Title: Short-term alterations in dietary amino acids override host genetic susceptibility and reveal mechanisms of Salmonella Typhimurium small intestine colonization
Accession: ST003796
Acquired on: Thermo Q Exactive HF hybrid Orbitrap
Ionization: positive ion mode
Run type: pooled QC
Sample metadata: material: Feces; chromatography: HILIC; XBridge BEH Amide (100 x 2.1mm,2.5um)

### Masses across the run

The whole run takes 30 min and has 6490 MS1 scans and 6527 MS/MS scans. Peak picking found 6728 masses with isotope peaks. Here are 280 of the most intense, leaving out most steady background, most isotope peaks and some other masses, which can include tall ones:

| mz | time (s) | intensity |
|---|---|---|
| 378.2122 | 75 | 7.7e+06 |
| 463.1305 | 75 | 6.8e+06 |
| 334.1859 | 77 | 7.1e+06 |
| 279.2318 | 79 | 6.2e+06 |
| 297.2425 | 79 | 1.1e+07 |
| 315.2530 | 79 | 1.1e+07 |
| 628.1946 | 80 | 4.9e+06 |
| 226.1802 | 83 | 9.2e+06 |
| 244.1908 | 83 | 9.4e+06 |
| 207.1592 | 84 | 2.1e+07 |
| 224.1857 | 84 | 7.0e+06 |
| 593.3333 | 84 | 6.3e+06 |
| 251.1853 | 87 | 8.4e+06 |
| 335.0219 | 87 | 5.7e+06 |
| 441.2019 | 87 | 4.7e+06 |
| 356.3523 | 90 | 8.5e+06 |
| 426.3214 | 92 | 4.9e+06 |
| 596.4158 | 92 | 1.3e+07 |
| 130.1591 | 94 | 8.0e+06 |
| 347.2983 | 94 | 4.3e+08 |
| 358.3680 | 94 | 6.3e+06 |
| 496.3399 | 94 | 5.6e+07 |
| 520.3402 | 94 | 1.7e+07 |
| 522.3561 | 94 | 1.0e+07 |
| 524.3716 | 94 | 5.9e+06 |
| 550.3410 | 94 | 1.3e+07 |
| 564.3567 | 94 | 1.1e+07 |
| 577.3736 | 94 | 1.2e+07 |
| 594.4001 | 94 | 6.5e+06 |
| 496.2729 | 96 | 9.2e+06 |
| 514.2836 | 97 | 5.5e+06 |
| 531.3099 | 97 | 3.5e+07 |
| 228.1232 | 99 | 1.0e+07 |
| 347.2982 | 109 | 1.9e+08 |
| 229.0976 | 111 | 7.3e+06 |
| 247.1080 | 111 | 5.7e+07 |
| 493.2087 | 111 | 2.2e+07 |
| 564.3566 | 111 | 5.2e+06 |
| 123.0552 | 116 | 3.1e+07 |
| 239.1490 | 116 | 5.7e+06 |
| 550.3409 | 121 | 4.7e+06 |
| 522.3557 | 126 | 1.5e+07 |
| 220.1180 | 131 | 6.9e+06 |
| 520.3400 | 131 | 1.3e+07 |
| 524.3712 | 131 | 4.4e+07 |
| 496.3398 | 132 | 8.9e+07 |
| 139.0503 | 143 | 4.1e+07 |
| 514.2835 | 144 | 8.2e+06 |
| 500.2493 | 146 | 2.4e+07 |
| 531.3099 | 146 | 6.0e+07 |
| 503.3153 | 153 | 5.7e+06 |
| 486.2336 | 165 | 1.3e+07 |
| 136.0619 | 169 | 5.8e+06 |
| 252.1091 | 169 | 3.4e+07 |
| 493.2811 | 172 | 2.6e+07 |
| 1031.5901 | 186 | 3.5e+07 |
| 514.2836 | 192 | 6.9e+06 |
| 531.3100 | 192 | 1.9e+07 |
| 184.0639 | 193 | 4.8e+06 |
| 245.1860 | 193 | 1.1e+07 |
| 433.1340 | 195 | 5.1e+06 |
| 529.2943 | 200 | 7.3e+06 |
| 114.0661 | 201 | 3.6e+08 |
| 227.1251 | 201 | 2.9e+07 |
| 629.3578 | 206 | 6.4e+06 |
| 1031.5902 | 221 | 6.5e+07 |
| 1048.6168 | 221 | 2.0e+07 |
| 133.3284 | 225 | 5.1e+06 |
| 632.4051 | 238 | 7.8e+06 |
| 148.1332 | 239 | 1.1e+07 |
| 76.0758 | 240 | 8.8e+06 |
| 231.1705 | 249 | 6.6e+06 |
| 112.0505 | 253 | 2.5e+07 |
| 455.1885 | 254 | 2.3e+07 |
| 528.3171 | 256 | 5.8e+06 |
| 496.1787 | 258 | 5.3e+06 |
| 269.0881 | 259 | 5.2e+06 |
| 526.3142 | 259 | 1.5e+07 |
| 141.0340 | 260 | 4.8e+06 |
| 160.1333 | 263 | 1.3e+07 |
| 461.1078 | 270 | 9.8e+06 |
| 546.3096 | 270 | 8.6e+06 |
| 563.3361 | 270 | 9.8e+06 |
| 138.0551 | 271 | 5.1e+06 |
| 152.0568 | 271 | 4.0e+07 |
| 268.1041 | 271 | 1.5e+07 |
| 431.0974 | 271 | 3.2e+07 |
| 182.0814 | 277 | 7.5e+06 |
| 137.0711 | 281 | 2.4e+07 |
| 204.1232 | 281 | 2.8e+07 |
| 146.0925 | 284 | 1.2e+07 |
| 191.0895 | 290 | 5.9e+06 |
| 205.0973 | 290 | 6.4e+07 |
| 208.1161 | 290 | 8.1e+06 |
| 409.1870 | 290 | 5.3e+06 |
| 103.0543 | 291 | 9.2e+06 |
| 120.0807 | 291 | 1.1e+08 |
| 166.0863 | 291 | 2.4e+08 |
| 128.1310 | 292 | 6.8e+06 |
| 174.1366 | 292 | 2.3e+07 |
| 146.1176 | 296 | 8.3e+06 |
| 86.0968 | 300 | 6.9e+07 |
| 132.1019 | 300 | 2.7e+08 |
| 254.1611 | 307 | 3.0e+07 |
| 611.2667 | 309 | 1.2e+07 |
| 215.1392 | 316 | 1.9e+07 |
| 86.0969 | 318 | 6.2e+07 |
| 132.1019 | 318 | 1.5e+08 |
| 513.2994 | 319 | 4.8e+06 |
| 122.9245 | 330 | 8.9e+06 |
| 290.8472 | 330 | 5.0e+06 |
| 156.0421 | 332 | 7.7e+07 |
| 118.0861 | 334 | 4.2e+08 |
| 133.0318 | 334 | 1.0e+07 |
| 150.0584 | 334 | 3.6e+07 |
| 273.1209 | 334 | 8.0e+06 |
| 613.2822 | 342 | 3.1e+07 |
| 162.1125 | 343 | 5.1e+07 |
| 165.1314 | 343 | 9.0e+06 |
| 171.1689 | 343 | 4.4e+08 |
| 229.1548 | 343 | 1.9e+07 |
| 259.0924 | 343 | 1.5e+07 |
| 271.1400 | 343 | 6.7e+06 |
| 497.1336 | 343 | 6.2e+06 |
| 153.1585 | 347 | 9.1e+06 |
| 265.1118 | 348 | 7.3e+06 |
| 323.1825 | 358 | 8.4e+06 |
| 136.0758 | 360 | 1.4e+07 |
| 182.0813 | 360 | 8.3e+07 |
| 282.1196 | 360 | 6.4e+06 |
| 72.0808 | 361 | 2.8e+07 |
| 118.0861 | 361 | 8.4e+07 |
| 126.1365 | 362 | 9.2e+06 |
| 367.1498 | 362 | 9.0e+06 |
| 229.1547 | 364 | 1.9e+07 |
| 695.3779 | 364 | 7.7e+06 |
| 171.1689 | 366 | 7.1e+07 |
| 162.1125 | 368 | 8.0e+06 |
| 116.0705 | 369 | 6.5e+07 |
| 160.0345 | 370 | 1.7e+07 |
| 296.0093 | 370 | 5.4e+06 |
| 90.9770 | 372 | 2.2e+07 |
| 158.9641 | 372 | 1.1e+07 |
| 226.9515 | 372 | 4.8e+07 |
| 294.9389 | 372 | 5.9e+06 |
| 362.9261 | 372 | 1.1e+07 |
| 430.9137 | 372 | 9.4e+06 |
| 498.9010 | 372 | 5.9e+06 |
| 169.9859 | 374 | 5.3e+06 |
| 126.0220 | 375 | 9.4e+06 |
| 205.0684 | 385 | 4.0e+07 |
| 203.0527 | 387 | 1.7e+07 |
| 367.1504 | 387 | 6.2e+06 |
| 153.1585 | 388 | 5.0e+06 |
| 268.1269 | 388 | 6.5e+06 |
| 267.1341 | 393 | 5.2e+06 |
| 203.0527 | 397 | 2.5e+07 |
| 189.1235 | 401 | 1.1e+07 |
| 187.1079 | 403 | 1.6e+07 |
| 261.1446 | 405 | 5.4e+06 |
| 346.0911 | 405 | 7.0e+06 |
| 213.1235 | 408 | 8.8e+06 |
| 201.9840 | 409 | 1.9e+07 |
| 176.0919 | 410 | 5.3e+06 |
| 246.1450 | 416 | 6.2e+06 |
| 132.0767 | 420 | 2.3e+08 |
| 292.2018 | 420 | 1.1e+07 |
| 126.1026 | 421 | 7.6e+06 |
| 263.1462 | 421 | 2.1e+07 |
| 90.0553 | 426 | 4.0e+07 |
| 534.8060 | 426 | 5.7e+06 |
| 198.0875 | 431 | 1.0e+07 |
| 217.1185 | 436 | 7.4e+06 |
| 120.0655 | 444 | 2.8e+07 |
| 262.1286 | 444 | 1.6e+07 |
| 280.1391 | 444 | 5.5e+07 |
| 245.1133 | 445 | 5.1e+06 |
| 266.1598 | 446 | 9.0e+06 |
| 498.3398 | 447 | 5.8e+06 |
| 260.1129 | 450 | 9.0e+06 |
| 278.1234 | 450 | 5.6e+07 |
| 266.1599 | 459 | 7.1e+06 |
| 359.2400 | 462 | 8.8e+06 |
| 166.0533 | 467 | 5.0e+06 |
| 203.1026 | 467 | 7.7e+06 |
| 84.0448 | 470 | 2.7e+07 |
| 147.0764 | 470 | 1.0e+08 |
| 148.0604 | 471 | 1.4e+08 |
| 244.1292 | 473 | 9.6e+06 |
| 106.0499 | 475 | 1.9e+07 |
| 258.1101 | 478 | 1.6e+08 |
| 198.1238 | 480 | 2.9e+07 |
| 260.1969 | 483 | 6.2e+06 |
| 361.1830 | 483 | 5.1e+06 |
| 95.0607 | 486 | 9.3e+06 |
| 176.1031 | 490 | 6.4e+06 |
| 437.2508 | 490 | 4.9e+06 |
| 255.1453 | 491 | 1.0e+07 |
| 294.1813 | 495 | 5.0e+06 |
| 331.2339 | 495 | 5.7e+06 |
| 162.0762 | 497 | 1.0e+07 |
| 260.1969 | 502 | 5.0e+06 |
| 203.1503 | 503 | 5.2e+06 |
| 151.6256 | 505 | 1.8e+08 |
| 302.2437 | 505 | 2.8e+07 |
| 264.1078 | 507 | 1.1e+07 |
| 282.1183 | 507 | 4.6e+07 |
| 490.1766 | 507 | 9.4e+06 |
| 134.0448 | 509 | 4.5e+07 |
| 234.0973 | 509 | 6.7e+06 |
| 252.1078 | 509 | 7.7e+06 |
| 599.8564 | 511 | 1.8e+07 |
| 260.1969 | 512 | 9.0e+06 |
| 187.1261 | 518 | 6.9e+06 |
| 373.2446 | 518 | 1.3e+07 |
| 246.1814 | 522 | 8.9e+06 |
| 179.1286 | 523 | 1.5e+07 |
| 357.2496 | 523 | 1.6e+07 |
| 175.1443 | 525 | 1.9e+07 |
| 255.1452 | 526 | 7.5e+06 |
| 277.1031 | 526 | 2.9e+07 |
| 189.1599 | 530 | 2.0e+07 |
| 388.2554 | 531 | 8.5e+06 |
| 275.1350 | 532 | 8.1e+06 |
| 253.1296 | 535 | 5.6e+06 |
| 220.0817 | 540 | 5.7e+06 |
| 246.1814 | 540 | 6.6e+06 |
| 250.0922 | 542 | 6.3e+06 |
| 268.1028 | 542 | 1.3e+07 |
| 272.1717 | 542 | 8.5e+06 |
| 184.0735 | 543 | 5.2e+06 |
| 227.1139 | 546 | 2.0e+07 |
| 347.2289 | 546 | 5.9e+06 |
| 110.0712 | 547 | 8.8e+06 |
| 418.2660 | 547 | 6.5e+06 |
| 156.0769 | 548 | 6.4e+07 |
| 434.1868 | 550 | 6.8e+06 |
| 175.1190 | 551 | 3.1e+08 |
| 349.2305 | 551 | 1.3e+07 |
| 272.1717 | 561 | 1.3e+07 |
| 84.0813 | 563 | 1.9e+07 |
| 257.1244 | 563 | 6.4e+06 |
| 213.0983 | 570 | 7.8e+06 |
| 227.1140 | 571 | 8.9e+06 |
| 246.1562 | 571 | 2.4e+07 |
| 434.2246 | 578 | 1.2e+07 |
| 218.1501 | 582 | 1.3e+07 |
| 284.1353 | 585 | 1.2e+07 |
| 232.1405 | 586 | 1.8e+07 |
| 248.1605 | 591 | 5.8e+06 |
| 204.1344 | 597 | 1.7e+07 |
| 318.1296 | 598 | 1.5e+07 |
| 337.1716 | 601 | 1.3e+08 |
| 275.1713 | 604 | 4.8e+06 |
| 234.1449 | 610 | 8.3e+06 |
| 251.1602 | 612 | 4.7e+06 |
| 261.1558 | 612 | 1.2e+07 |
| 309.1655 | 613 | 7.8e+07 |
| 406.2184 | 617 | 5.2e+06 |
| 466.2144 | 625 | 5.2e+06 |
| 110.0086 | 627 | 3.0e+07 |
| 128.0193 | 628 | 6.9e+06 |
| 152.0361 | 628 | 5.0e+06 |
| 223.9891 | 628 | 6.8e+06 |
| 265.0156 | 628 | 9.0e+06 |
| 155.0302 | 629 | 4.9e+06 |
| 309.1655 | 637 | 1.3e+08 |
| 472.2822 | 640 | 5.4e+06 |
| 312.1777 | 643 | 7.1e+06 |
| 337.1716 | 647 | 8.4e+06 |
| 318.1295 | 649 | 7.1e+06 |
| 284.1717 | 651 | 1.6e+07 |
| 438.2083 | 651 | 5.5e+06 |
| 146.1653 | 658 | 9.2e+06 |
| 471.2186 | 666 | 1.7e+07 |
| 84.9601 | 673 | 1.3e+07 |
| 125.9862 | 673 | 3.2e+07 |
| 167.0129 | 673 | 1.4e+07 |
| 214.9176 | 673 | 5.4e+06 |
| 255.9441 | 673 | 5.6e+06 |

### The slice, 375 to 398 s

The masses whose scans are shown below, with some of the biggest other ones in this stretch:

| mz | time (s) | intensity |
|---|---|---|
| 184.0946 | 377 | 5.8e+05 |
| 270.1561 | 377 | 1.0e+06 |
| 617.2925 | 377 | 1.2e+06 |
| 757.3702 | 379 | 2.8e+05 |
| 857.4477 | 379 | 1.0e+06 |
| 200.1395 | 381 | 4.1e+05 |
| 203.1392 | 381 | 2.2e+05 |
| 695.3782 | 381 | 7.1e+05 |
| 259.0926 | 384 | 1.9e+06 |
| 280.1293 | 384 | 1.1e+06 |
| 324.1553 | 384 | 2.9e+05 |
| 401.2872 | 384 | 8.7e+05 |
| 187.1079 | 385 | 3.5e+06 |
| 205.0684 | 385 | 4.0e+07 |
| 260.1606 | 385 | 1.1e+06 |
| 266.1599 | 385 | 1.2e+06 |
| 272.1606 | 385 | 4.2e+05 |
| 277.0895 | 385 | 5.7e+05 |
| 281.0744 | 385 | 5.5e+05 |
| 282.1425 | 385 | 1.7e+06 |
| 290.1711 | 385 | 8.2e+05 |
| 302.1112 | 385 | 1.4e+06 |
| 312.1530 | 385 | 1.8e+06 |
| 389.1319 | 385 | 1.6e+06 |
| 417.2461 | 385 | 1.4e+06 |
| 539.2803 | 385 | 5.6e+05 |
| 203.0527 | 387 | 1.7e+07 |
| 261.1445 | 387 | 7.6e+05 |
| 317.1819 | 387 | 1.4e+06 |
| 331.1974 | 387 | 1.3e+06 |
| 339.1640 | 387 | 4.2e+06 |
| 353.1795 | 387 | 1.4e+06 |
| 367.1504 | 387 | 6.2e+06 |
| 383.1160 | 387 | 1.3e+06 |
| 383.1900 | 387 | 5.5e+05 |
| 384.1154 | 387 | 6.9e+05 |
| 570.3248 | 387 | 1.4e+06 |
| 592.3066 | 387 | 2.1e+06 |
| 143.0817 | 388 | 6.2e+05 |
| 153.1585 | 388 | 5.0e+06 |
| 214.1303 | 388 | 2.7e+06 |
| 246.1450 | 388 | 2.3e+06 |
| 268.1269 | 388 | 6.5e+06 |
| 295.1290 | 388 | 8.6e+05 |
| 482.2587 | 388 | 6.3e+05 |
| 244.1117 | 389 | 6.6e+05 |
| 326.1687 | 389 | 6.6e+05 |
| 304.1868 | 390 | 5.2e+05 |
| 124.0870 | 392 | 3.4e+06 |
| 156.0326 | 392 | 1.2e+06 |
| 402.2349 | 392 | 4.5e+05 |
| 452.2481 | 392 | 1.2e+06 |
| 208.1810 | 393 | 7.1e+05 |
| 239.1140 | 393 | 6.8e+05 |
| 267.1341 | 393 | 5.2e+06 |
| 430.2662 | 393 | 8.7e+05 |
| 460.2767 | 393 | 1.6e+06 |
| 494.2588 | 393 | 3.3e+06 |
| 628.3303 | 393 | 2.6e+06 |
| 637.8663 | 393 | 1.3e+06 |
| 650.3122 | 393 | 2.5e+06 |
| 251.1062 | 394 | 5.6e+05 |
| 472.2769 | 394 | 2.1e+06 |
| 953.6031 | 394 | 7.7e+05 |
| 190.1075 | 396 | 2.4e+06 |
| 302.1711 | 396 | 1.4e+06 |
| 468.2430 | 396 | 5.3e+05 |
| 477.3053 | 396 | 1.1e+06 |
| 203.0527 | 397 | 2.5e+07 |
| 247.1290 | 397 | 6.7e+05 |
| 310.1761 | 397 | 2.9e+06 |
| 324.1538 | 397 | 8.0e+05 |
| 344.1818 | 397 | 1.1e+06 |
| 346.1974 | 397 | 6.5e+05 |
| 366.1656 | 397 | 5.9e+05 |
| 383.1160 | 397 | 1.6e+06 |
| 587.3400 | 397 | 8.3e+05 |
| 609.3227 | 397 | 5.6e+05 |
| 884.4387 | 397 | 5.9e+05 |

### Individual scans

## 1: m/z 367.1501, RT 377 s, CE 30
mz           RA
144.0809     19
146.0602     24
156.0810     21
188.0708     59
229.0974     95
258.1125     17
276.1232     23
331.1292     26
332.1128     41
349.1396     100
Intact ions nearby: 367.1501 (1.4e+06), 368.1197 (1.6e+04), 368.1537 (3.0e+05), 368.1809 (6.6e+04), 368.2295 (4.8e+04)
Likely 1-beta-D-Glucopyranosyl-L-tryptophan, NC(Cc1cn(C2OC(CO)C(O)C(O)C2O)c2ccccc12)C(=O)O or a close isomer (C17H22N2O7, [M+H]+). Confidence 0.86.
Fragment ions: 144.0809 C10H10N+; 146.0602 C9H8NO+; 156.0810 C11H10N+; 188.0708 C11H10NO2+; 229.0974 C13H13N2O2+; 258.1125 C15H16NO3+; 276.1232 C15H18NO4+; 331.1292 C17H19N2O5+; 332.1128 C17H18NO6+; 349.1396 C17H21N2O6+

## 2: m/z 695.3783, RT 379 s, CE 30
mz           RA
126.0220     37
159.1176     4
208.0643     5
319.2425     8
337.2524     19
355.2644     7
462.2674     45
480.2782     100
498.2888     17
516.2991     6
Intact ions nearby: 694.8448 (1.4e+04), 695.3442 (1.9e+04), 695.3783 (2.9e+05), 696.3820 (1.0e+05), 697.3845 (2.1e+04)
Likely formula C32H55NO12S ([M+NH4]+, ion C32H59N2O12S+).

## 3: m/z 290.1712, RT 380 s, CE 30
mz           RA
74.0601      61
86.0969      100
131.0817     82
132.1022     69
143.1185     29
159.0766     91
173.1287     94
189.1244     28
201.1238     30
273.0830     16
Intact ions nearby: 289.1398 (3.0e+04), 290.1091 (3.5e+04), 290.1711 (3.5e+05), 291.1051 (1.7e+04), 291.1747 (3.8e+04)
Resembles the [M+H]+ spectrum of Ser-Ile (CCC(C)C(NC(=O)C(N)CO)C(=O)O, m/z 219.1339); the precursor differs by +C3H5NO. (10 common, 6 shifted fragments) That gives C12H23N3O5 ([M+H]+). Probably an alanine-size residue added; the site is not known. The formula is firmer than the structure.
Fragment ions: 74.0601 C3H8NO+; 86.0969 C5H12N+; 131.0817 C5H11N2O2+; 132.1022 C6H14NO2+; 143.1185 C7H15N2O+; 159.0766 C6H11N2O3+; 173.1287 C8H17N2O2+; 189.1244 C8H17N2O3+; 201.1238 C9H17N2O3+

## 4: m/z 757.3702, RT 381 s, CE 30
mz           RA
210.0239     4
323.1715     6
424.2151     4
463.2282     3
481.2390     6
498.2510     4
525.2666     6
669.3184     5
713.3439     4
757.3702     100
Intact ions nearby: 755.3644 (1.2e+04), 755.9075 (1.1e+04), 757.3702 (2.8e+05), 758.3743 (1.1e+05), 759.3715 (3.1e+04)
Best formula C36H49FN8O9 as [M+H]+; not identified further.
Fragment ions: 210.0239 C5H8NO8+; 323.1715 C15H23N4O4+; 669.3184 C34H44FN5O8+•; 757.3702 C36H50FN8O9+ (precursor)

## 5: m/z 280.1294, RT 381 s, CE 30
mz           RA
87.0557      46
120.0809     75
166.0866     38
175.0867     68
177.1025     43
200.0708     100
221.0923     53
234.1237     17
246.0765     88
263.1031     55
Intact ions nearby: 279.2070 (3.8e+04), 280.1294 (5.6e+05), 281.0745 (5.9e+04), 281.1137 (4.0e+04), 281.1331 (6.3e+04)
C13H17N3O4, seen as [M+H]+. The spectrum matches asparaginyl-phenylalanine, NC(=O)CC(N)C(=O)NC(Cc1ccccc1)C(=O)O (MSI level 2). Belongs to Organic acids and derivatives / Carboxylic acids and derivatives.
Fragment ions: 87.0557 C3H7N2O+; 120.0809 C8H10N+ phenylalanine immonium; 166.0866 C9H12NO2+; 175.0867 C10H11N2O+; 177.1025 C10H13N2O+; 200.0708 C12H10NO2+; 221.0923 C11H13N2O3+; 234.1237 C12H16N3O2+; 263.1031 C13H15N2O4+

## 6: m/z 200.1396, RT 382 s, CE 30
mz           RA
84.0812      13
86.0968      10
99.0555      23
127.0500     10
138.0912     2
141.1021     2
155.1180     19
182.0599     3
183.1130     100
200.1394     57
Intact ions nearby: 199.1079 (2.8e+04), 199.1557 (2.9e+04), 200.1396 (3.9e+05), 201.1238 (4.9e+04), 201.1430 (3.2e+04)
Ion formula C9H18N3O2+; adduct and structure open. Confidence 1.00.
Fragment ions: 84.0812 C5H10N+; 86.0968 C5H12N+; 99.0555 C4H7N2O+; 127.0500 C5H7N2O2+; 155.1180 C8H15N2O+; 183.1130 C9H15N2O2+; 200.1394 C9H18N3O2+ (precursor)

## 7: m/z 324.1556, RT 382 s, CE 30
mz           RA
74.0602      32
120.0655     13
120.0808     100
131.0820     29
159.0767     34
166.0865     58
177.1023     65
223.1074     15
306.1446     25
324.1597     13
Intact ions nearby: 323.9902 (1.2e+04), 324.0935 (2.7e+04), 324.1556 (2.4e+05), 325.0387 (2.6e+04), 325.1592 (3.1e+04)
Likely formula C15H21N3O5 ([M+H]+, ion C15H22N3O5+). Confidence 0.75.
Fragment ions: 74.0602 C3H8NO+; 120.0655 C4H10NO3+; 120.0808 C8H10N+; 131.0820 C5H11N2O2+; 159.0767 C6H11N2O3+; 166.0865 C9H12NO2+; 177.1023 C10H13N2O+; 223.1074 C11H15N2O3+; 306.1446 C15H20N3O4+
Candidates for C15H21N3O5 [M+H]+, with the chance of each: Thr-Gly-Phe, CC(O)C(N)C(=O)NCC(=O)NC(Cc1ccccc1)C(=O)O, p=0.29; Gly-Thr-Phe, CC(O)C(NC(=O)CN)C(=O)NC(Cc1ccccc1)C(=O)O, p=0.05; Gly-Phe-Thr, CC(O)C(NC(=O)C(Cc1ccccc1)NC(=O)CN)C(=O)O, p=0.04; something else, p=0.62

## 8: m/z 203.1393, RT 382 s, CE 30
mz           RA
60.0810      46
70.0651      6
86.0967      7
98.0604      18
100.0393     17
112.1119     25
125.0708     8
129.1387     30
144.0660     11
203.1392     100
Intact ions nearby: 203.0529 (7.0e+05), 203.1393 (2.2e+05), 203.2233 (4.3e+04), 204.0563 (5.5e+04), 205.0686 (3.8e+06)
Ion formula C9H19N2O3+; adduct and structure open. Confidence 0.97. Class: Carboxylic acids and derivatives.
Fragment ions: 60.0810 C3H10N+; 70.0651 C4H8N+; 86.0967 C5H12N+; 98.0604 C5H8NO+; 100.0393 C4H6NO2+; 112.1119 C7H14N+; 125.0708 C6H9N2O+; 129.1387 C7H17N2+; 144.0660 C6H10NO3+; 203.1392 C9H19N2O3+ (precursor)

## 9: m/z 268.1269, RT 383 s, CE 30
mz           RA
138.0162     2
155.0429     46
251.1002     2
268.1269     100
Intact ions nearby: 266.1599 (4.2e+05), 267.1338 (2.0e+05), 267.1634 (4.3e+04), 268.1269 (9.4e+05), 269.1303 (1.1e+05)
Likely formula C10H19N3O4 ([M+Na]+, ion C10H19N3NaO4+). Confidence 0.98. Class: Carboxylic acids and derivatives.
Fragment ions: 138.0162 C4H5NNaO3+; 155.0429 C4H8N2NaO3+; 268.1269 C10H19N3NaO4+ (precursor)

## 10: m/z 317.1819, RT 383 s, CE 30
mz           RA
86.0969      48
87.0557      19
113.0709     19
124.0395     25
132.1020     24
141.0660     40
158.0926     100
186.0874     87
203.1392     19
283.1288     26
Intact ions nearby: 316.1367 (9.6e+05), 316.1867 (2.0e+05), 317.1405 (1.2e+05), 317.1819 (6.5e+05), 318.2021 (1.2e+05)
Likely formula C13H24N4O5 ([M+H]+, ion C13H25N4O5+). Confidence 0.98. Class: Polypeptides.
Fragment ions: 86.0969 C5H12N+; 87.0557 C3H7N2O+; 113.0709 C5H9N2O+; 124.0395 C6H6NO2+; 132.1020 C6H14NO2+; 141.0660 C6H9N2O2+; 158.0926 C6H12N3O2+; 186.0874 C7H12N3O3+; 203.1392 C9H19N2O3+
Candidates for C13H24N4O5 [M+H]+, with the chance of each: Asn-Ala-Leu, CC(C)CC(NC(=O)C(C)NC(=O)C(N)CC(N)=O)C(=O)O, p=0.19; Asn-Ala-Ile, CCC(C)C(NC(=O)C(C)NC(=O)C(N)CC(N)=O)C(=O)O, p=0.11; something else, p=0.70

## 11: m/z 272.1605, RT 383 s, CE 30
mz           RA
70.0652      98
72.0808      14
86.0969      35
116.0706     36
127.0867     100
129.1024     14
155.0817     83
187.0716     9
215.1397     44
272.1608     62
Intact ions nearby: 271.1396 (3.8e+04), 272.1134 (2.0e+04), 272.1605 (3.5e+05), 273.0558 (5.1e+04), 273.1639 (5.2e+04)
Ion formula C12H22N3O4+; adduct and structure open. Confidence 1.00. Class: Polypeptides.
Fragment ions: 70.0652 C4H8N+; 72.0808 C4H10N+; 86.0969 C5H12N+; 116.0706 C5H10NO2+; 127.0867 C6H11N2O+; 129.1024 C6H13N2O+; 155.0817 C7H11N2O2+; 187.0716 C7H11N2O4+; 215.1397 C10H19N2O3+; 272.1608 C12H22N3O4+ (precursor)

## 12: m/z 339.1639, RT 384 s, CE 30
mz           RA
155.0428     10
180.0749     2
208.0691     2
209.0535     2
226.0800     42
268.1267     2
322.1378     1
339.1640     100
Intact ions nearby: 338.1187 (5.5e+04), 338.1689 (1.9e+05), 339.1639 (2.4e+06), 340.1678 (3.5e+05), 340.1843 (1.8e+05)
Appears at about the same time as scan 10, and together they fit one molecule, C13H24N4O5, as [M+H]+ there and [M+Na]+ here. So this ion is probably C13H24N4NaO5+.
Fragment ions: 155.0428 C4H8N2NaO3+; 208.0691 C7H11N3NaO3+; 209.0535 C7H10N2NaO4+; 226.0800 C7H13N3NaO4+; 268.1267 C10H19N3NaO4+; 339.1640 C13H24N4NaO5+ (precursor)

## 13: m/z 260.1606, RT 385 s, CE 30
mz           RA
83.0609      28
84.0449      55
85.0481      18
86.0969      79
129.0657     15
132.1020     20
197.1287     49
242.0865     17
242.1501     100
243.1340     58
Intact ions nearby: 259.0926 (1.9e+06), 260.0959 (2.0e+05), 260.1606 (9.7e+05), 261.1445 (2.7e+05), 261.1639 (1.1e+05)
Likely formula C11H21N3O4 ([M+H]+, ion C11H22N3O4+). Confidence 0.96. Class: Carboxylic acids and derivatives.
Fragment ions: 83.0609 C4H7N2+; 84.0449 C4H6NO+; 86.0969 C5H12N+; 129.0657 C5H9N2O2+; 132.1020 C6H14NO2+; 197.1287 C10H17N2O2+; 242.1501 C11H20N3O3+; 243.1340 C11H19N2O4+
Candidates for C11H21N3O4 [M+H]+, with the chance of each: Gln-Ile, CCC(C)C(NC(=O)C(N)CCC(N)=O)C(=O)O, p=0.10; Gln-Leu, CC(C)CC(NC(=O)C(N)CCC(N)=O)C(=O)O, p=0.06; something else, p=0.84

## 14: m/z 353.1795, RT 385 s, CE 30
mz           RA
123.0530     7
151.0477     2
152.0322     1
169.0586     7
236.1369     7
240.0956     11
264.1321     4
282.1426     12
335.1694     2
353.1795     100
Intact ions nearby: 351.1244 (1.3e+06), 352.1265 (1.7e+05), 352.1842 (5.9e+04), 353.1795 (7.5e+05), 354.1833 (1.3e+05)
Likely formula C14H26N4O5 ([M+Na]+, ion C14H26N4NaO5+). Confidence 0.99.
Fragment ions: 123.0530 C4H8N2NaO+; 151.0477 C5H8N2NaO2+; 152.0322 C5H7NNaO3+; 169.0586 C5H10N2NaO3+; 236.1369 C10H19N3NaO2+; 240.0956 C8H15N3NaO4+; 264.1321 C11H19N3NaO3+; 282.1426 C11H21N3NaO4+; 335.1694 C14H24N4NaO4+; 353.1795 C14H26N4NaO5+ (precursor)

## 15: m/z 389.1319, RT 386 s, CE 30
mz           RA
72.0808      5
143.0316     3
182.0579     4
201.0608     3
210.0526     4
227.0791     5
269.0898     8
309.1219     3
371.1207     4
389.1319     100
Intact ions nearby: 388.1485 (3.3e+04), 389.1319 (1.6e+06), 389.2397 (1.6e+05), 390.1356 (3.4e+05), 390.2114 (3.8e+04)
Elutes with scan 1, and together they fit one molecule, C17H22N2O7, as [M+H]+ there and [M+Na]+ here. That would make the ion C17H22N2NaO7+.
Fragment ions: 72.0808 C4H10N+; 143.0316 C4H8NaO4+; 182.0579 C10H9NNaO+; 210.0526 C11H9NNaO2+; 227.0791 C11H12N2NaO2+; 269.0898 C13H14N2NaO3+; 309.1219 C16H18N2NaO3+; 371.1207 C17H20N2NaO6+; 389.1319 C17H22N2NaO7+ (precursor)
Candidates for C17H22N2O7 [M+Na]+, with the chance of each: O=CC(NC(Cc1c[nH]c2ccccc12)C(=O)O)C(O)C(O)C(O)CO (in silico), p=0.12; O=C(O)C(CC1=C2C=CC=CC2N=C1)NCC1(O)OCC(O)C(O)C1O, p=0.10; O=C(O)C(Cc1c[nH]c2ccccc12)NCC(=O)C(O)C(O)C(O)CO, p=0.03; something else, p=0.75

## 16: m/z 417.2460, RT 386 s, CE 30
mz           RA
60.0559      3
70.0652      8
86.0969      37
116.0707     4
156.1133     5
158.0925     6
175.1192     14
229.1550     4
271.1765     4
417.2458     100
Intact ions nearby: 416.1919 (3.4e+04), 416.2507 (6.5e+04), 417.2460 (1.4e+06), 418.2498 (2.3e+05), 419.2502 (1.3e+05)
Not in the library, but it fragments like isoleucylarginine (CCC(C)C(N)C(=O)NC(CCCN=C(N)N)C(=O)O) offset by +129.0426 = +C5H7NO3. (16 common, 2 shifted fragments) Likely C17H32N6O6, observed as [M+H]+. Suggests a glutamyl residue added. The link is tentative.
Fragment ions: 70.0652 C4H8N+; 86.0969 C5H12N+; 116.0707 C5H10NO2+; 156.1133 C7H14N3O+; 158.0925 C6H12N3O2+; 175.1192 C6H15N4O2+; 229.1550 C11H21N2O3+; 417.2458 C17H33N6O6+ (precursor)

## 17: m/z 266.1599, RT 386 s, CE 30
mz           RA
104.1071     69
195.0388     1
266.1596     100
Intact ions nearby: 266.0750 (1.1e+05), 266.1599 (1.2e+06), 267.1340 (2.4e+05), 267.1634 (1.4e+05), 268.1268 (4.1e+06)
Ion formula C11H24NO6+; adduct and structure open. Confidence 0.99.
Fragment ions: 104.1071 C5H14NO+; 266.1596 C11H24NO6+ (precursor)

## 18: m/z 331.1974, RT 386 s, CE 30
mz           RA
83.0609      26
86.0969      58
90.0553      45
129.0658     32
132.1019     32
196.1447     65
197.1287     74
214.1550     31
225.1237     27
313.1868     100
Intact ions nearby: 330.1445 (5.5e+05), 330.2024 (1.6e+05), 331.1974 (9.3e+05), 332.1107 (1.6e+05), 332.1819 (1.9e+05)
Elutes with scan 14, and the two masses fit one molecule, C14H26N4O5, as [M+Na]+ there and [M+H]+ here. So this ion is probably C14H27N4O5+.
Fragment ions: 83.0609 C4H7N2+; 86.0969 C5H12N+; 90.0553 C3H8NO2+; 129.0658 C5H9N2O2+; 132.1019 C6H14NO2+; 196.1447 C10H18N3O+; 197.1287 C10H17N2O2+; 214.1550 C10H20N3O2+; 225.1237 C11H17N2O3+; 313.1868 C14H25N4O4+
Candidates for C14H26N4O5 [M+H]+, with the chance of each: Gln-Leu-Ala, CC(C)CC(NC(=O)C(N)CCC(N)=O)C(=O)NC(C)C(=O)O, p=0.19; something else, p=0.81

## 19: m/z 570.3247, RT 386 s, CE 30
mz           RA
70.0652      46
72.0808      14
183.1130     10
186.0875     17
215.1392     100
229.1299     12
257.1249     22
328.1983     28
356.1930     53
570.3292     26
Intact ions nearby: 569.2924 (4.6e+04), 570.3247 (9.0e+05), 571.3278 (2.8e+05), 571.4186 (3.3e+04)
Likely formula C25H43N7O8 ([M+H]+, ion C25H44N7O8+). Confidence 0.94. Class: Polypeptides.
Fragment ions: 70.0652 C4H8N+; 72.0808 C4H10N+; 183.1130 C9H15N2O2+; 186.0875 C7H12N3O3+; 215.1392 C10H19N2O3+; 229.1299 C9H17N4O3+; 257.1249 C10H17N4O4+; 328.1983 C14H26N5O4+; 356.1930 C15H26N5O5+; 570.3292 C25H44N7O8+ (precursor)
Candidates for C25H43N7O8 [M+H]+, with the chance of each: CC(N)C(=O)NCC(=O)NCC(=O)NC(C)C(=O)NC(C(=O)N1CCCC1C(=O)NC(C(=O)O)C(C)C)C(C)C (in silico), p=0.07; CC(NC(=O)CN)C(=O)NCC(=O)NC(C)C(=O)NC(C(=O)N1CCCC1C(=O)NC(C(=O)O)C(C)C)C(C)C (in silico), p=0.03; something else, p=0.90

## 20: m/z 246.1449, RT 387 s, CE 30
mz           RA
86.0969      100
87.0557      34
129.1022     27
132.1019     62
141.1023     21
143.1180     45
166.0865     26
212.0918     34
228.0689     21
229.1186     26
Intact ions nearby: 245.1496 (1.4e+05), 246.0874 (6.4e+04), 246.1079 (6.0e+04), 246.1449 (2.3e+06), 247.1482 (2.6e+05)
Elutes with scan 9, and the two masses fit one molecule, C10H19N3O4, as [M+Na]+ there and [M+H]+ here. That would make the ion C10H20N3O4+.
Fragment ions: 86.0969 C5H12N+; 87.0557 C3H7N2O+; 129.1022 C6H13N2O+; 132.1019 C6H14NO2+; 141.1023 C7H13N2O+; 143.1180 C7H15N2O+; 166.0865 C9H12NO2+; 229.1186 C10H17N2O4+

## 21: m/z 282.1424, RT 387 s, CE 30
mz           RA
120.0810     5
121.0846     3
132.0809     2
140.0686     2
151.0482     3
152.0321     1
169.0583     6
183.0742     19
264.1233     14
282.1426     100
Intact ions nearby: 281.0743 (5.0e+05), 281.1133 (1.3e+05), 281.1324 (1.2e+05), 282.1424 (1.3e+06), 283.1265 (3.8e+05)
Elutes with scan 13, and the two masses fit one molecule, C11H21N3O4, as [M+H]+ there and [M+Na]+ here. The ion is then C11H21N3NaO4+.
Fragment ions: 120.0810 C8H10N+; 132.0809 C9H10N+; 140.0686 C5H11NNaO2+; 151.0482 C5H8N2NaO2+; 152.0321 C5H7NNaO3+; 169.0583 C5H10N2NaO3+; 183.0742 C6H12N2NaO3+; 282.1426 C11H21N3NaO4+ (precursor)

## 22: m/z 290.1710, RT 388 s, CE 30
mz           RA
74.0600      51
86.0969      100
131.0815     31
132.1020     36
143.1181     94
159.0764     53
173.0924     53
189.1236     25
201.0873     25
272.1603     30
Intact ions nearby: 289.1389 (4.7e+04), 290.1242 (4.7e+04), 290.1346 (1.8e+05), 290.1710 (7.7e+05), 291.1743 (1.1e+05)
Likely formula C12H23N3O5 ([M+H]+, ion C12H24N3O5+). Confidence 0.94.
Fragment ions: 74.0600 C3H8NO+; 86.0969 C5H12N+; 131.0815 C5H11N2O2+; 132.1020 C6H14NO2+; 143.1181 C7H15N2O+; 159.0764 C6H11N2O3+; 173.0924 C7H13N2O3+; 189.1236 C8H17N2O3+; 201.0873 C8H13N2O4+; 272.1603 C12H22N3O4+

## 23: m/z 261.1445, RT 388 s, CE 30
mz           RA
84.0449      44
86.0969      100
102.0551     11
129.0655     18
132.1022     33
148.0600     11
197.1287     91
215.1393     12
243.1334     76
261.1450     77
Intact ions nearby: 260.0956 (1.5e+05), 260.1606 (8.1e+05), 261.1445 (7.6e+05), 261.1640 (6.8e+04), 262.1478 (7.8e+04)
Likely formula C11H20N2O5 ([M+H]+, ion C11H21N2O5+). Confidence 0.97. Class: Carboxylic acids and derivatives.
Fragment ions: 84.0449 C4H6NO+; 86.0969 C5H12N+; 102.0551 C4H8NO2+; 129.0655 C5H9N2O2+; 132.1022 C6H14NO2+; 148.0600 C5H10NO4+; 197.1287 C10H17N2O2+; 215.1393 C10H19N2O3+; 243.1334 C11H19N2O4+; 261.1450 C11H21N2O5+ (precursor)
Candidates for C11H20N2O5 [M+H]+, with the chance of each: glutamylisoleucine, CCC(C)C(NC(=O)C(N)CCC(=O)O)C(=O)O, p=0.25; Glu-Leu, CC(C)CC(NC(=O)C(N)CCC(=O)O)C(=O)O, p=0.03; gamma-Glu-Ile, CCC(C)C(NC(=O)CCC(N)C(=O)O)C(=O)O, p=0.03; something else, p=0.69

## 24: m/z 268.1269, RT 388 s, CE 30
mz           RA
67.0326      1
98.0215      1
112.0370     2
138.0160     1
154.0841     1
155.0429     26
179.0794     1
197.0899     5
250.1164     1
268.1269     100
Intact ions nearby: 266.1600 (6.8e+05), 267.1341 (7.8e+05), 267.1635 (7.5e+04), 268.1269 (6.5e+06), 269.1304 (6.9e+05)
Likely formula C10H19N3O4 ([M+Na]+, ion C10H19N3NaO4+). Confidence 0.99.
Fragment ions: 112.0370 C3H7NNaO2+; 155.0429 C4H8N2NaO3+; 197.0899 C7H14N2NaO3+; 268.1269 C10H19N3NaO4+ (precursor)

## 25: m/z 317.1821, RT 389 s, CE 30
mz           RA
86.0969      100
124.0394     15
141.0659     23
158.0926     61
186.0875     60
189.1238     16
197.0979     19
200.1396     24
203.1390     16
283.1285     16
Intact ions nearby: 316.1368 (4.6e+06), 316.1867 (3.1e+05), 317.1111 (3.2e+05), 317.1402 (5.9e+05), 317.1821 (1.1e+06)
Ion formula C13H25N4O5+; adduct and structure open. Confidence 1.00. Class: Polypeptides.
Fragment ions: 86.0969 C5H12N+; 124.0394 C6H6NO2+; 141.0659 C6H9N2O2+; 158.0926 C6H12N3O2+; 186.0875 C7H12N3O3+; 189.1238 C8H17N2O3+; 200.1396 C9H18N3O2+; 203.1390 C9H19N2O3+

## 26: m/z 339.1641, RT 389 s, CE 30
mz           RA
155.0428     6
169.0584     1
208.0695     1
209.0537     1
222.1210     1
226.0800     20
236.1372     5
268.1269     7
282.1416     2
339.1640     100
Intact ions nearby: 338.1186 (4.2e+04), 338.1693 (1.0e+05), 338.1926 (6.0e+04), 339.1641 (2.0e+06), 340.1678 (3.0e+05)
Comes out with scan 10, and together they fit one molecule, C13H24N4O5, as [M+H]+ there and [M+Na]+ here. So this ion is probably C13H24N4NaO5+.
Fragment ions: 155.0428 C4H8N2NaO3+; 169.0584 C5H10N2NaO3+; 208.0695 C7H11N3NaO3+; 222.1210 C9H17N3NaO2+; 226.0800 C7H13N3NaO4+; 236.1372 C10H19N3NaO2+; 268.1269 C10H19N3NaO4+; 339.1640 C13H24N4NaO5+ (precursor)

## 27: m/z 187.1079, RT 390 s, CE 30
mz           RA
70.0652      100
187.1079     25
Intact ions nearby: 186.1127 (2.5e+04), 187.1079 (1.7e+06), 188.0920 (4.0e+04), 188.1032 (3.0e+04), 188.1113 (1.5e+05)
Ion formula C8H15N2O3+; adduct and structure open. Confidence 1.00. Class: Carboxylic acids and derivatives. May be an in-source fragment.
Fragment ions: 70.0652 C4H8N+; 187.1079 C8H15N2O3+ (precursor)

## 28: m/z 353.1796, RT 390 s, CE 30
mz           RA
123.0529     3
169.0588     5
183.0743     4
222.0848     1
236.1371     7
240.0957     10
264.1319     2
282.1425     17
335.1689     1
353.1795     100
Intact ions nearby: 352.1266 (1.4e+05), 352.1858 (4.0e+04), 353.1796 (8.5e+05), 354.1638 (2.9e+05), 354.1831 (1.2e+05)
Likely formula C14H26N4O5 ([M+Na]+, ion C14H26N4NaO5+). Confidence 0.99.
Fragment ions: 123.0529 C4H8N2NaO+; 169.0588 C5H10N2NaO3+; 183.0743 C6H12N2NaO3+; 222.0848 C8H13N3NaO3+; 236.1371 C10H19N3NaO2+; 240.0957 C8H15N3NaO4+; 264.1319 C11H19N3NaO3+; 282.1425 C11H21N3NaO4+; 335.1689 C14H24N4NaO4+; 353.1795 C14H26N4NaO5+ (precursor)

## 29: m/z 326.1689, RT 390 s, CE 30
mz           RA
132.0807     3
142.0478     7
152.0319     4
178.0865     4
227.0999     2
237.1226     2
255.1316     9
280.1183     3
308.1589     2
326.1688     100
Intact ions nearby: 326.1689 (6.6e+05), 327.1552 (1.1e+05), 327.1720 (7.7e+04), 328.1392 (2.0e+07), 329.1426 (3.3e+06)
Likely formula C13H25N3O5 ([M+Na]+, ion C13H25N3NaO5+). Confidence 0.99.
Fragment ions: 132.0807 C9H10N+; 142.0478 C4H9NNaO3+; 152.0319 C5H7NNaO3+; 178.0865 C10H12NO2+; 227.0999 C8H16N2NaO4+; 255.1316 C10H20N2NaO4+; 308.1589 C13H23N3NaO4+; 326.1688 C13H25N3NaO5+ (precursor)

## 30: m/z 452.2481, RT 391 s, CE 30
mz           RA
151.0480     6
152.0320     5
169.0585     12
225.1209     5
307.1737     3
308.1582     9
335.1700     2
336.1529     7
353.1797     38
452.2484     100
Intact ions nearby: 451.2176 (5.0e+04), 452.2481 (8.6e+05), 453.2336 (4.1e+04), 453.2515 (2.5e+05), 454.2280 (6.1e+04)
Likely formula C19H35N5O6 ([M+Na]+, ion C19H35N5NaO6+). Confidence 0.97.
Fragment ions: 151.0480 C5H8N2NaO2+; 152.0320 C5H7NNaO3+; 169.0585 C5H10N2NaO3+; 225.1209 C9H18N2NaO3+; 307.1737 C13H24N4NaO3+; 308.1582 C13H23N3NaO4+; 335.1700 C14H24N4NaO4+; 336.1529 C14H23N3NaO5+; 353.1797 C14H26N4NaO5+; 452.2484 C19H35N5NaO6+ (precursor)

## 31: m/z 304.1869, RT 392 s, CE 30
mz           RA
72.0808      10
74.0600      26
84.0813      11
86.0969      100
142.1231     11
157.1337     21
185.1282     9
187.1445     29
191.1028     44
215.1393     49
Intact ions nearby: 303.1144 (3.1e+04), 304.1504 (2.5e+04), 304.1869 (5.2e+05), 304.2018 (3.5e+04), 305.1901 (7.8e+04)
Likely formula C13H25N3O5 ([M+H]+, ion C13H26N3O5+). Confidence 0.96. Class: Polypeptides.
Fragment ions: 72.0808 C4H10N+; 74.0600 C3H8NO+; 84.0813 C5H10N+; 86.0969 C5H12N+; 142.1231 C8H16NO+; 157.1337 C8H17N2O+; 185.1282 C9H17N2O2+; 187.1445 C9H19N2O2+; 191.1028 C7H15N2O4+; 215.1393 C10H19N2O3+
Candidates for C13H25N3O5 [M+H]+, with the chance of each: Ile-Thr-Ala, CCC(C)C(N)C(=O)NC(C(=O)NC(C)C(=O)O)C(C)O, p=0.45; Leu-Thr-Ala, CC(C)CC(N)C(=O)NC(C(=O)NC(C)C(=O)O)C(C)O, p=0.06; something else, p=0.49

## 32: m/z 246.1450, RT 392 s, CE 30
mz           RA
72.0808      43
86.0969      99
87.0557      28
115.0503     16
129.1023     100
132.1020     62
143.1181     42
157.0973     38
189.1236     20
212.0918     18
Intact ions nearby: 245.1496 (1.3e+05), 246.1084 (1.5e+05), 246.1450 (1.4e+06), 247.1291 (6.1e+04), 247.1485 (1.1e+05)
Appears at about the same time as scan 9, and the two masses fit one molecule, C10H19N3O4, as [M+Na]+ there and [M+H]+ here. That would make the ion C10H20N3O4+.
Fragment ions: 72.0808 C4H10N+; 86.0969 C5H12N+; 87.0557 C3H7N2O+; 115.0503 C4H7N2O2+; 129.1023 C6H13N2O+; 132.1020 C6H14NO2+; 143.1181 C7H15N2O+; 157.0973 C7H13N2O2+; 189.1236 C8H17N2O3+

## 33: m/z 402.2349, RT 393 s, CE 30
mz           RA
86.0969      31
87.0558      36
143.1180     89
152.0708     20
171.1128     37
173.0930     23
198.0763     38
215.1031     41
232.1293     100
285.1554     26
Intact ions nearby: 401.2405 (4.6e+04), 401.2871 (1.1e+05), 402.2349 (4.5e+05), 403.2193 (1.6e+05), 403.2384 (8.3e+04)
Likely formula C17H31N5O6 ([M+H]+, ion C17H32N5O6+). Confidence 0.99. Class: Polypeptides.
Fragment ions: 86.0969 C5H12N+; 87.0558 C3H7N2O+; 143.1180 C7H15N2O+; 152.0708 C8H10NO2+; 171.1128 C8H15N2O2+; 173.0930 C7H13N2O3+; 198.0763 C9H12NO4+; 215.1031 C9H15N2O4+; 232.1293 C9H18N3O4+; 285.1554 C12H21N4O4+
Candidates for C17H31N5O6 [M+H]+, with the chance of each: CCC(C)C(NC(=O)CN)C(=O)NC(CC(N)=O)C(=O)NC(C(=O)O)C(C)C (in silico), p=0.09; CC(C)CC(NC(=O)CN)C(=O)NC(CC(N)=O)C(=O)NC(C(=O)O)C(C)C (in silico), p=0.05; something else, p=0.86

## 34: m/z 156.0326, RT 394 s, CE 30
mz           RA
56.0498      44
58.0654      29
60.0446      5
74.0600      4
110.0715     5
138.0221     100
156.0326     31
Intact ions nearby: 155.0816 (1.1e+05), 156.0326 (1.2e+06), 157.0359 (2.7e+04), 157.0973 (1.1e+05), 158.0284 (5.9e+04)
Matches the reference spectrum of Cysteinolic acid. Formula C3H9NO4S, ion [M+H]+, structure NC(CO)CS(=O)(=O)O. Compound class: Organic acids and derivatives > Organic sulfonic acids and derivatives.
Fragment ions: 56.0498 C3H6N+; 58.0654 C3H8N+; 60.0446 C2H6NO+; 74.0600 C3H8NO+; 138.0221 C3H8NO3S+; 156.0326 C3H10NO4S+ (precursor)

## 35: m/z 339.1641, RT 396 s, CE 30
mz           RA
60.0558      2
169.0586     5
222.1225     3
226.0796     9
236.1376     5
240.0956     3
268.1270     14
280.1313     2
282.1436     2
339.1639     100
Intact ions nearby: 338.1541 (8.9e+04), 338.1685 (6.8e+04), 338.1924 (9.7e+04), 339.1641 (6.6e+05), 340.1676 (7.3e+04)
This mass peaks at the same time as that of scan 10, and together they fit one molecule, C13H24N4O5, as [M+H]+ there and [M+Na]+ here. The ion is then C13H24N4NaO5+.
Fragment ions: 169.0586 C5H10N2NaO3+; 226.0796 C7H13N3NaO4+; 236.1376 C10H19N3NaO2+; 240.0956 C8H15N3NaO4+; 268.1270 C10H19N3NaO4+; 339.1639 C13H24N4NaO5+ (precursor)

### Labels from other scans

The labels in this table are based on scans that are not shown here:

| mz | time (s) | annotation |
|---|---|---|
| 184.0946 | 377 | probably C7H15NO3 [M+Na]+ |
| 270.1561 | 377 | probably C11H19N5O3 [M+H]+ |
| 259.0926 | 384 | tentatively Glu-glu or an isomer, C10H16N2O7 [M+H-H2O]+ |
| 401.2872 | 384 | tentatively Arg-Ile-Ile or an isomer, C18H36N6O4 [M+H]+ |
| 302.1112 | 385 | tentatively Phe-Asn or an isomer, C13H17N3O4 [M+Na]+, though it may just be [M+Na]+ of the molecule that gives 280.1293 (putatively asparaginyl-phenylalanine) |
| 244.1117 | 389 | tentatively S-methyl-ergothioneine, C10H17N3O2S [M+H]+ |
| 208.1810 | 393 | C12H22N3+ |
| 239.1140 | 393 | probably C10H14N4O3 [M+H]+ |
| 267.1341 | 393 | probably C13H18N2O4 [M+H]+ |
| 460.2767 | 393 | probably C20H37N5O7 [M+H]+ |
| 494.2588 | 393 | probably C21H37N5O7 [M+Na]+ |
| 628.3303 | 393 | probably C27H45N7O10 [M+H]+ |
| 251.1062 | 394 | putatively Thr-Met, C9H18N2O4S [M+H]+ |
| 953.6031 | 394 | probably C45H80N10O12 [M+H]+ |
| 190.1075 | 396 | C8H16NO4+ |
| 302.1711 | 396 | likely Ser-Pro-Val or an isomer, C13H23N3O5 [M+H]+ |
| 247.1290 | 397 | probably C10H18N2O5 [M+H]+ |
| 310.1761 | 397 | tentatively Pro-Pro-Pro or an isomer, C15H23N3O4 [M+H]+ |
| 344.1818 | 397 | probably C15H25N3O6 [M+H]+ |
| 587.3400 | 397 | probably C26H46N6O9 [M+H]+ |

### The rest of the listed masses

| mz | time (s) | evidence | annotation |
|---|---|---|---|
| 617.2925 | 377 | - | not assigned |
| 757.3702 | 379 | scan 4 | probably C36H49FN8O9 [M+H]+ |
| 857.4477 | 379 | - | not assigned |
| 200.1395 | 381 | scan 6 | C9H18N3O2+ |
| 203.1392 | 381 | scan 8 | C9H19N2O3+ |
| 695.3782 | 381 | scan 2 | probably C32H55NO12S [M+NH4]+ |
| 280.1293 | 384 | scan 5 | putatively asparaginyl-phenylalanine, C13H17N3O4 [M+H]+ |
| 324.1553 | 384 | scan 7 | probably C15H21N3O5 [M+H]+ |
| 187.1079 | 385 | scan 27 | C8H15N2O3+ |
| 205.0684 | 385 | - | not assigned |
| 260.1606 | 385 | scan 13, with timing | probably [M+H]+ of the molecule that gives 282.1425 (C11H21N3O4) |
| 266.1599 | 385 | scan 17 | C11H24NO6+ |
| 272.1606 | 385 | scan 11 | C12H22N3O4+ |
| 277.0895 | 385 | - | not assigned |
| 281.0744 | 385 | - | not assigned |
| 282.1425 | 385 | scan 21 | probably C11H21N3O4 [M+Na]+ |
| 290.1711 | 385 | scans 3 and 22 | probably C12H23N3O5 [M+H]+ |
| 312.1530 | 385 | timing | probably [M+Na]+ of the molecule that gives 290.1711 (C12H23N3O5) |
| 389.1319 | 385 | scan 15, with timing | probably [M+Na]+ of the molecule that gives 367.1504 (likely 1-beta-D-Glucopyranosyl-L-tryptophan or an isomer) |
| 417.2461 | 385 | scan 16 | probably C17H32N6O6 [M+H]+ |
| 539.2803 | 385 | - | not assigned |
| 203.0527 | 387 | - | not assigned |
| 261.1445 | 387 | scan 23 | probably C11H20N2O5 [M+H]+ |
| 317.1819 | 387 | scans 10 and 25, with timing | probably [M+H]+ of the molecule that gives 339.1640 (C13H24N4O5) |
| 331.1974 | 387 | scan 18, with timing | probably [M+H]+ of the molecule that gives 353.1795 (C14H26N4O5) |
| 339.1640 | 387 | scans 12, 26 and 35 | probably C13H24N4O5 [M+Na]+ |
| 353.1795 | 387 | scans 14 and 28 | probably C14H26N4O5 [M+Na]+ |
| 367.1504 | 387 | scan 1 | likely 1-beta-D-Glucopyranosyl-L-tryptophan or an isomer, C17H22N2O7 [M+H]+ |
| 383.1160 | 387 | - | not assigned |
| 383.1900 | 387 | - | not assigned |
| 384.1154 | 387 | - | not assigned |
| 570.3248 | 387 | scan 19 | probably C25H43N7O8 [M+H]+ |
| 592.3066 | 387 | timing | probably [M+Na]+ of the molecule that gives 570.3248 (C25H43N7O8) |
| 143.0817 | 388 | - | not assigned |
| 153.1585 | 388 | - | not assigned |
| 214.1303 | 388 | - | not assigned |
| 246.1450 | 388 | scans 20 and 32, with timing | probably [M+H]+ of the molecule that gives 268.1269 (C10H19N3O4) |
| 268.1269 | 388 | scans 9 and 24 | probably C10H19N3O4 [M+Na]+ |
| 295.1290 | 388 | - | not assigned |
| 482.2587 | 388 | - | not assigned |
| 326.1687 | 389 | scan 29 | probably C13H25N3O5 [M+Na]+ |
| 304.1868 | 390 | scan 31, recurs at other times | probably C13H25N3O5 [M+H]+ (perhaps background, or a peak's tail) |
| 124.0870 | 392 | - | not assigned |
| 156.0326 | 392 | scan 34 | putatively Cysteinolic acid, C3H9NO4S [M+H]+ |
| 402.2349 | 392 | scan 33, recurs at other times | probably C17H31N5O6 [M+H]+ (perhaps background, or a peak's tail) |
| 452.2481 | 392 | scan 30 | probably C19H35N5O6 [M+Na]+ |
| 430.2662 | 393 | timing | probably [M+H]+ of the molecule that gives 452.2481 (C19H35N5O6) |
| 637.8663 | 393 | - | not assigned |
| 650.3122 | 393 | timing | probably [M+Na]+ of the molecule that gives 628.3303 (C27H45N7O10) |
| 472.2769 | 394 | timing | probably [M+H]+ of the molecule that gives 494.2588 (C21H37N5O7) |
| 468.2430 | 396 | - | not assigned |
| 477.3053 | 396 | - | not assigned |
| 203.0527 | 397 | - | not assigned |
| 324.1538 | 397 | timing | probably [M+Na]+ of the molecule that gives 302.1711 (likely Ser-Pro-Val or an isomer) |
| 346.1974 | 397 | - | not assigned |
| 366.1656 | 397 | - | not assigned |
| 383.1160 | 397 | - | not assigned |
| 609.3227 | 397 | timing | probably [M+Na]+ of the molecule that gives 587.3400 (C26H46N6O9) |
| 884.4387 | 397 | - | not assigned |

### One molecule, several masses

- At 385 s, 2 masses probably come from one molecule, C11H21N3O4: 282.1425 [M+Na]+ and 260.1606 [M+H]+.
- At 385 s, 2 masses probably come from one molecule, C12H23N3O5: 290.1711 [M+H]+ and 312.1530 [M+Na]+.
- At 387 s, 2 masses probably come from one molecule, likely 1-beta-D-Glucopyranosyl-L-tryptophan or an isomer (C17H22N2O7): 367.1504 [M+H]+ and 389.1319 [M+Na]+.
- At 387 s, 2 masses probably come from one molecule, C13H24N4O5: 339.1640 [M+Na]+ and 317.1819 [M+H]+.
- At 387 s, 2 masses probably come from one molecule, C14H26N4O5: 353.1795 [M+Na]+ and 331.1974 [M+H]+.
- At 387 s, 2 masses probably come from one molecule, C25H43N7O8: 570.3248 [M+H]+ and 592.3066 [M+Na]+.
- At 388 s, 2 masses probably come from one molecule, C10H19N3O4: 268.1269 [M+Na]+ and 246.1450 [M+H]+.
- At 392 s, 2 masses probably come from one molecule, C19H35N5O6: 452.2481 [M+Na]+ and 430.2662 [M+H]+.
- At 393 s, 2 masses probably come from one molecule, C21H37N5O7: 494.2588 [M+Na]+ and 472.2769 [M+H]+.
- At 393 s, 2 masses probably come from one molecule, C27H45N7O10: 628.3303 [M+H]+ and 650.3122 [M+Na]+.
- At 396 s, 2 masses probably come from one molecule, likely Ser-Pro-Val or an isomer (C13H23N3O5): 302.1711 [M+H]+ and 324.1538 [M+Na]+.
- At 397 s, 2 masses probably come from one molecule, C26H46N6O9: 587.3400 [M+H]+ and 609.3227 [M+Na]+.